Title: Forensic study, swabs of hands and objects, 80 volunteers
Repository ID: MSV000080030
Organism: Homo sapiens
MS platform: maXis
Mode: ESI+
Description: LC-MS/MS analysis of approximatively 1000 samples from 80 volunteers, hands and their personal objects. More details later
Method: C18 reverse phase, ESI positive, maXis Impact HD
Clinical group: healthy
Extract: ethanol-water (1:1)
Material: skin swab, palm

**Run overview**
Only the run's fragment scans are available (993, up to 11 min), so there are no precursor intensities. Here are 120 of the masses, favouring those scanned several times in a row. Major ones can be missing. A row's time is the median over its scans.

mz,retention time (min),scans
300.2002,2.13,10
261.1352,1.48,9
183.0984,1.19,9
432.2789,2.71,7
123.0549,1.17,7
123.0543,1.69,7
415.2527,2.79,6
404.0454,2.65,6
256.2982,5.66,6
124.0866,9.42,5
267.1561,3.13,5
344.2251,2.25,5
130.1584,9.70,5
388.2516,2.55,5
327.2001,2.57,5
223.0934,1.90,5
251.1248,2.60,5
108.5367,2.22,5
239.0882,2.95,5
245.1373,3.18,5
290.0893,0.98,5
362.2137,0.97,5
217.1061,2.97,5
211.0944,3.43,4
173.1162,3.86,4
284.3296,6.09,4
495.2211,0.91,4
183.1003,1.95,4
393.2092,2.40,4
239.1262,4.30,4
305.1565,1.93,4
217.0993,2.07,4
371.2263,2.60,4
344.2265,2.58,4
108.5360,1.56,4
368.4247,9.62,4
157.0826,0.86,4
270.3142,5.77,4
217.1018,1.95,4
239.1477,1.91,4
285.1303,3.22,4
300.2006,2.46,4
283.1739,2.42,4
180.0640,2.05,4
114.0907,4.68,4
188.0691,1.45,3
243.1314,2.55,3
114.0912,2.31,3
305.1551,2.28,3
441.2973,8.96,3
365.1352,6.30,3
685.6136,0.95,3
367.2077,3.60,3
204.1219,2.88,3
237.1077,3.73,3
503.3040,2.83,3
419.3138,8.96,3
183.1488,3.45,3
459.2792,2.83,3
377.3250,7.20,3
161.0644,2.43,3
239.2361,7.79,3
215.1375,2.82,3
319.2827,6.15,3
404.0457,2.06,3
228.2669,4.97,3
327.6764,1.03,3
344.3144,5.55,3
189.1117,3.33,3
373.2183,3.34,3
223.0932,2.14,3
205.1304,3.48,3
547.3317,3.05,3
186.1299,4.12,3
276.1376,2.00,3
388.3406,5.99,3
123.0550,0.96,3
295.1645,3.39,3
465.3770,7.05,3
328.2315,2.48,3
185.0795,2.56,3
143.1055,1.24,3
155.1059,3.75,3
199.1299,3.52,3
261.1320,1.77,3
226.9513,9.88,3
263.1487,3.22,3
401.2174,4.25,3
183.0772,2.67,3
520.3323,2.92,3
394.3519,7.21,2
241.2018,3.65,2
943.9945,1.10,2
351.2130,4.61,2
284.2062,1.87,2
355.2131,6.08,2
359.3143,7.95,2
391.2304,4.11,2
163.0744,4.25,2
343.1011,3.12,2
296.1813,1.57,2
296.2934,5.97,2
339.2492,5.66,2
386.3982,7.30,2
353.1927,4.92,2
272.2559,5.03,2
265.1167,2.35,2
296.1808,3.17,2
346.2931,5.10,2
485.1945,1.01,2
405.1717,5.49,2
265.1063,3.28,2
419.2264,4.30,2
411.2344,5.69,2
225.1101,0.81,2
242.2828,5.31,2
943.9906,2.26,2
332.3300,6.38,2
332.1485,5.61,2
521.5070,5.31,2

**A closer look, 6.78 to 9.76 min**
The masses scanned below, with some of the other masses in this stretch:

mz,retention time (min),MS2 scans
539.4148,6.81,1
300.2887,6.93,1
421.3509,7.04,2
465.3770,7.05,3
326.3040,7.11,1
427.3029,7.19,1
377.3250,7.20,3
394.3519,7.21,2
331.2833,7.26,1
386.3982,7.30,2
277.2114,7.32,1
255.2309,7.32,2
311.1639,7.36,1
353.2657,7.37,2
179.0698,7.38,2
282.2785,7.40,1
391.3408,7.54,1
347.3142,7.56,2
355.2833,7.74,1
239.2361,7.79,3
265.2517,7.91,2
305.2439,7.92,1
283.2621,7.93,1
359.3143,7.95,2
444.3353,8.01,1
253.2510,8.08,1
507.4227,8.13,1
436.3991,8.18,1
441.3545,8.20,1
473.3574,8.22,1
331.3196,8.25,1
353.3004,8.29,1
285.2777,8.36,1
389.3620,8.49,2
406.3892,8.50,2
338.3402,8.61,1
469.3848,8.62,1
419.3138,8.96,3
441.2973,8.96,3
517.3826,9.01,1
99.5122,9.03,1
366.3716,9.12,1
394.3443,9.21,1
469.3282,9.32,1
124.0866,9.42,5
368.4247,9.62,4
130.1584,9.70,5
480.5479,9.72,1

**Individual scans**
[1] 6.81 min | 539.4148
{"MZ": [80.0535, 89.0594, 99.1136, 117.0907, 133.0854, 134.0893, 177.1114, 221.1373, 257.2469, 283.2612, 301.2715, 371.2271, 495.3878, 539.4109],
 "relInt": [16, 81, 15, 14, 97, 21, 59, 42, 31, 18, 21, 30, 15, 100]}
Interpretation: Likely formula C28H58O9 ([M+H]+, ion C28H59O9+).
Annotated peaks: 89.0594 C4H9O2+; 117.0907 C6H13O2+; 133.0854 C6H13O3+; 177.1114 C8H17O4+; 221.1373 C10H21O5+; 257.2469 C16H33O2+; 283.2612 C18H35O2+; 301.2715 C18H37O3+; 371.2271 C16H35O9+; 495.3878 C26H55O8+ (C2H4O lost); 539.4109 precursor
Ranked candidates for C28H58O9 [M+H]+: Octaethylene glycol monododecyl ether, CCCCCCCCCCCCOCCOCCOCCOCCOCCOCCOCCOCCO: 0.50; something else: 0.50

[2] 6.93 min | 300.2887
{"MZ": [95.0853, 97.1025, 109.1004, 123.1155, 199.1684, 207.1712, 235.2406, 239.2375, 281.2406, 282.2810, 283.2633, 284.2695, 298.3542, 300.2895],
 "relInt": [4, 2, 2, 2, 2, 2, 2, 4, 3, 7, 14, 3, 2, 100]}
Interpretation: Ion formula C18H38NO2+; adduct and structure open.
Annotated peaks: 95.0853 C7H11+; 109.1004 C8H13+; 123.1155 C9H15+; 199.1684 C12H23O2+; 235.2406 C17H31+; 239.2375 C16H31O+ (C2H7NO lost); 283.2633 C18H35O2+ (NH3 lost); 300.2895 precursor

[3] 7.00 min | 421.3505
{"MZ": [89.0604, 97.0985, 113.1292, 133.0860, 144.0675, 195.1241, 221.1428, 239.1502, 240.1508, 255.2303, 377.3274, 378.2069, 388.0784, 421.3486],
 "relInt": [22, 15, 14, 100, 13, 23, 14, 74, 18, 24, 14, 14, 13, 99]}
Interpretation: Tentative composition C23H49O6+.

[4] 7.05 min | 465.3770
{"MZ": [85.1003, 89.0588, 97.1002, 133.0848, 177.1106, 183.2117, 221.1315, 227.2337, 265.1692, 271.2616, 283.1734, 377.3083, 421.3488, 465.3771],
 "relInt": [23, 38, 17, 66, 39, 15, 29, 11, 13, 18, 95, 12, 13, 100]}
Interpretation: Likely formula C25H52O7 ([M+H]+, ion C25H53O7+).
Annotated peaks: 85.1003 C6H13+; 97.1002 C7H13+; 271.2616 C17H35O2+; 283.1734 C12H27O7+; 421.3488 C23H49O6+ (C2H4O lost); 465.3771 precursor
Ranked candidates for C25H52O7 [M+H]+: CCCCCCCCCCCCCOCCOCCOCCOCCOCCOCCO: 0.33; CC(C)CCCCCCCCCCOCCOCCOCCOCCOCCOCCO: 0.13; something else: 0.54

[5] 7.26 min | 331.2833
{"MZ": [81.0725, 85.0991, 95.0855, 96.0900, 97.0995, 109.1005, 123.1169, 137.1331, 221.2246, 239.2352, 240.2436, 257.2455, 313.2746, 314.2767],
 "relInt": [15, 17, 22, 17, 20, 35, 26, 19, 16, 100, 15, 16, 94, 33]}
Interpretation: Ion formula C19H39O4+; adduct and structure open.
Annotated peaks: 95.0855 C7H11+; 109.1005 C8H13+; 123.1169 C9H15+; 137.1331 C10H17+; 221.2246 C16H29+; 239.2352 C16H31O+ (C3H8O3 lost); 257.2455 C16H33O2+ (C3H6O2 lost); 313.2746 C19H37O3+ (H2O lost)

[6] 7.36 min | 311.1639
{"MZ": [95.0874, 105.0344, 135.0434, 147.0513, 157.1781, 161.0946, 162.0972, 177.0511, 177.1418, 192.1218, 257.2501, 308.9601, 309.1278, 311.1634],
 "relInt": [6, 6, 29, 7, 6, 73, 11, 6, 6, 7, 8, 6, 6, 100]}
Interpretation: Tentatively Avobenzone, COc1ccc(C(=O)CC(=O)c2ccc(C(C)(C)C)cc2)cc1 (C20H22O3, [M+H]+).
Annotated peaks: 135.0434 C8H7O2+; 161.0946 C11H13O+; 311.1634 precursor
Ranked candidates for C20H22O3 [M+H]+: Avobenzone, COc1ccc(C(=O)CC(=O)c2ccc(C(C)(C)C)cc2)cc1: 0.57; something else: 0.43

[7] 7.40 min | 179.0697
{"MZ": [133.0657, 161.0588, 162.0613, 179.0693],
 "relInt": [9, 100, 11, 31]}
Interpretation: Ion formula C10H11O3+; adduct and structure open. Possibly formed in the source.
Annotated peaks: 161.0588 C10H9O2+ (H2O lost); 179.0693 precursor

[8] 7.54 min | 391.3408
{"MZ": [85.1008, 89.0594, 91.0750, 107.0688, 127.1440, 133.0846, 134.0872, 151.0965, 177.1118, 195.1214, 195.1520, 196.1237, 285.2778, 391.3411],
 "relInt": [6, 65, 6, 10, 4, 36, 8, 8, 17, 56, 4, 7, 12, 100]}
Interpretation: Likely formula C22H46O5 ([M+H]+, ion C22H47O5+). Class: Organooxygen compounds.
Annotated peaks: 85.1008 C6H13+; 91.0750 C4H11O2+; 151.0965 C6H15O4+; 195.1214 C8H19O5+; 285.2778 C18H37O2+; 391.3411 precursor
Ranked candidates for C22H46O5 [M+H]+: 2-[2-[2-(2-tetradecoxyethoxy)ethoxy]ethoxy]ethanol, CCCCCCCCCCCCCCOCCOCCOCCOCCO: 0.48; something else: 0.52

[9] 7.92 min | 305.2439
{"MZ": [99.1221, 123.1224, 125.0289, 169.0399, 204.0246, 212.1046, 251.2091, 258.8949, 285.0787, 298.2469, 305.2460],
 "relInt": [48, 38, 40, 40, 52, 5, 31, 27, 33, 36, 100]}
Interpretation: Ion formula C18H34NaO2+; adduct and structure open. Another ion of the same compound would help confirm this. Some main peaks are unassigned, so the spectrum may be mixed.

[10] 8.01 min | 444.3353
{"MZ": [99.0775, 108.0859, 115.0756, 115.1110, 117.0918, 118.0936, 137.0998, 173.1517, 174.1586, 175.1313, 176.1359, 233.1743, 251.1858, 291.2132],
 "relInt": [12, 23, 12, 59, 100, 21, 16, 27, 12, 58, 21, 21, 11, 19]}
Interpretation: Low-mass fragments fit 174.1586 C8H20N3O+, 115.0756 C6H11O2+.

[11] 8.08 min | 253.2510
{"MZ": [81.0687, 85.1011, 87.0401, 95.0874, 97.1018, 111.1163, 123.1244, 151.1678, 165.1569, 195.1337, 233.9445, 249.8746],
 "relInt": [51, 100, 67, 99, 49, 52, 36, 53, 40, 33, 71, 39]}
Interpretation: Tentative composition C17H33O+. Some main peaks are unassigned, so the spectrum may be mixed.

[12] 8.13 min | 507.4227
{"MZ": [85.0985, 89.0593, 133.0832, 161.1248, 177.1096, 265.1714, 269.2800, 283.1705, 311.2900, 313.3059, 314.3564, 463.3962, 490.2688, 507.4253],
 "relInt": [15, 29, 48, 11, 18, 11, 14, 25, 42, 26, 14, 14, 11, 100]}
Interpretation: Tentative composition C28H59O7+. Some main peaks are unassigned, so the spectrum may be mixed.

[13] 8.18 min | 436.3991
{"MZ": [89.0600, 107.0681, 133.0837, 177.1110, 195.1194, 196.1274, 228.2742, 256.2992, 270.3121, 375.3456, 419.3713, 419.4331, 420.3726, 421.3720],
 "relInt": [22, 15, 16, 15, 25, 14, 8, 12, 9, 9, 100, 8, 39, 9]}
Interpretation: Tentatively 2-[2-[2-(2-hexadecoxyethoxy)ethoxy]ethoxy]ethanol, CCCCCCCCCCCCCCCCOCCOCCOCCOCCO or a related isomer (C24H50O5, [M+NH4]+).
Annotated peaks: 256.2992 C17H38N+; 375.3456 C22H47O4+ (C2H7NO lost); 419.3713 C24H51O5+ (NH3 lost)

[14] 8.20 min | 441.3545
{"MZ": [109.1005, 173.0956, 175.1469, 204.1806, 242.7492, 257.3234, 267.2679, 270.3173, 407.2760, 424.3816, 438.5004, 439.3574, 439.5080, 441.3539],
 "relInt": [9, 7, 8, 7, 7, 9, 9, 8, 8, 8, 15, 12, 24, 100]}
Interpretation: Elutes with scan 13, and the two masses fit one molecule, C24H50O5, as [M+NH4]+ there and [M+Na]+ here. That would make the ion C24H50NaO5+.

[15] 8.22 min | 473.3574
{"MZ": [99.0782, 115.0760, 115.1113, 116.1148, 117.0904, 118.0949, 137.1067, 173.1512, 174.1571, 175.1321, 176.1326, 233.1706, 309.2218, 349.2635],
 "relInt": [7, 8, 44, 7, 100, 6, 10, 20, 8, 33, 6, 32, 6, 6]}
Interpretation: Low-mass fragments fit 137.1067 C8H13N2+, 115.0760 C6H11O2+.

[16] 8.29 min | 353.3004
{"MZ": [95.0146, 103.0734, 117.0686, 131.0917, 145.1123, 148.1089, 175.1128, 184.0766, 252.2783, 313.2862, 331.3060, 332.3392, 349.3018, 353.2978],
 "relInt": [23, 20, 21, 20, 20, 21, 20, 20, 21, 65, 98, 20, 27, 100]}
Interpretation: No confident match or formula.

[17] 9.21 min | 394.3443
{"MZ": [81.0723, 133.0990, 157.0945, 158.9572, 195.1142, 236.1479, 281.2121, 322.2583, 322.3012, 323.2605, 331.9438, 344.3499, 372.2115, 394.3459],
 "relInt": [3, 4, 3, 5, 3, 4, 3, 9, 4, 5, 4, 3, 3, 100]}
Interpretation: Tentative composition C28H44N+.

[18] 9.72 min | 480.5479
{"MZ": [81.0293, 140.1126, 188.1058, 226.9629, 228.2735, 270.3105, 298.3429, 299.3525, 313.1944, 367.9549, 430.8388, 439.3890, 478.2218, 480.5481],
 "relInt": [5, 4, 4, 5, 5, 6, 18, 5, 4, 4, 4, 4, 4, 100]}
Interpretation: Tentative composition C33H70N+.

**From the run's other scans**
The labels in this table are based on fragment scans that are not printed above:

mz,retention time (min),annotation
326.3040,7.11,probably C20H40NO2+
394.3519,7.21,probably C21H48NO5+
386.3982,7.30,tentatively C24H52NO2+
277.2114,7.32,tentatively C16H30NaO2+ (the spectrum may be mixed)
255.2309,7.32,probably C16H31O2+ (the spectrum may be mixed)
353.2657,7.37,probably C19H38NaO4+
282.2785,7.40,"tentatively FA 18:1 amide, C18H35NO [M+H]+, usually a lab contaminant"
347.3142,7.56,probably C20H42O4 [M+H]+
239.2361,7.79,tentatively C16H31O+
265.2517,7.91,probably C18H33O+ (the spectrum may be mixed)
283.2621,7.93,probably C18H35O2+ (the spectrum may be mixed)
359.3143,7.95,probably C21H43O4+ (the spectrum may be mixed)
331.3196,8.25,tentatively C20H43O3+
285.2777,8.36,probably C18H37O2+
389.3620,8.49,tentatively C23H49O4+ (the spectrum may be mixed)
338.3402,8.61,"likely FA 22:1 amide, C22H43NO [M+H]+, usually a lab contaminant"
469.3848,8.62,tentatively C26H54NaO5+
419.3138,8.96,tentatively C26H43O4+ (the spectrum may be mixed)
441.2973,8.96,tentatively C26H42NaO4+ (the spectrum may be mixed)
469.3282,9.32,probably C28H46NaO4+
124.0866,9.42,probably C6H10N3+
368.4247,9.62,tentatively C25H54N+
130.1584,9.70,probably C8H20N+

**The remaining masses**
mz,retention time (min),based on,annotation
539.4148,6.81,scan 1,probably C28H58O9 [M+H]+
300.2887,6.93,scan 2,C18H38NO2+
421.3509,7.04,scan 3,tentatively C23H49O6+
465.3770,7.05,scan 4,probably C25H52O7 [M+H]+
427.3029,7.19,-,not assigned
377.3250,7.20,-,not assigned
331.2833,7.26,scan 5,C19H39O4+
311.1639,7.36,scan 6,"tentatively Avobenzone, C20H22O3 [M+H]+"
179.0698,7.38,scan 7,probably C10H11O3+
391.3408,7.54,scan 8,probably C22H46O5 [M+H]+
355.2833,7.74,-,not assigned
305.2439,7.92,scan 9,probably C18H34NaO2+ (the spectrum may be mixed)
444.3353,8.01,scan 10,not assigned
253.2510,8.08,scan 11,tentatively C17H33O+ (the spectrum may be mixed)
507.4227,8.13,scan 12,tentatively C28H59O7+ (the spectrum may be mixed)
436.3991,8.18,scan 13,"tentatively 2-[2-[2-(2-hexadecoxyethoxy)ethoxy]ethoxy]ethanol or an isomer, C24H50O5 [M+NH4]+, usually a lab contaminant"
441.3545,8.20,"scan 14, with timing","probably [M+Na]+ of the molecule that gives 436.3991 (C24H50O5), usually a lab contaminant"
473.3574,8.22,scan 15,not assigned
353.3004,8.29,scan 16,not assigned
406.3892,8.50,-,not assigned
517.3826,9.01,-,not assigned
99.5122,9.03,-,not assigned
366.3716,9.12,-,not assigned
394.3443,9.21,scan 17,tentatively C28H44N+
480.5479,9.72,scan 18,tentatively C33H70N+

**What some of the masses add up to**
- At 8.18 min, 2 masses probably come from one molecule, tentatively 2-[2-[2-(2-hexadecoxyethoxy)ethoxy]ethoxy]ethanol or an isomer (C24H50O5), usually a lab contaminant: 436.3991 [M+NH4]+ and 441.3545 [M+Na]+.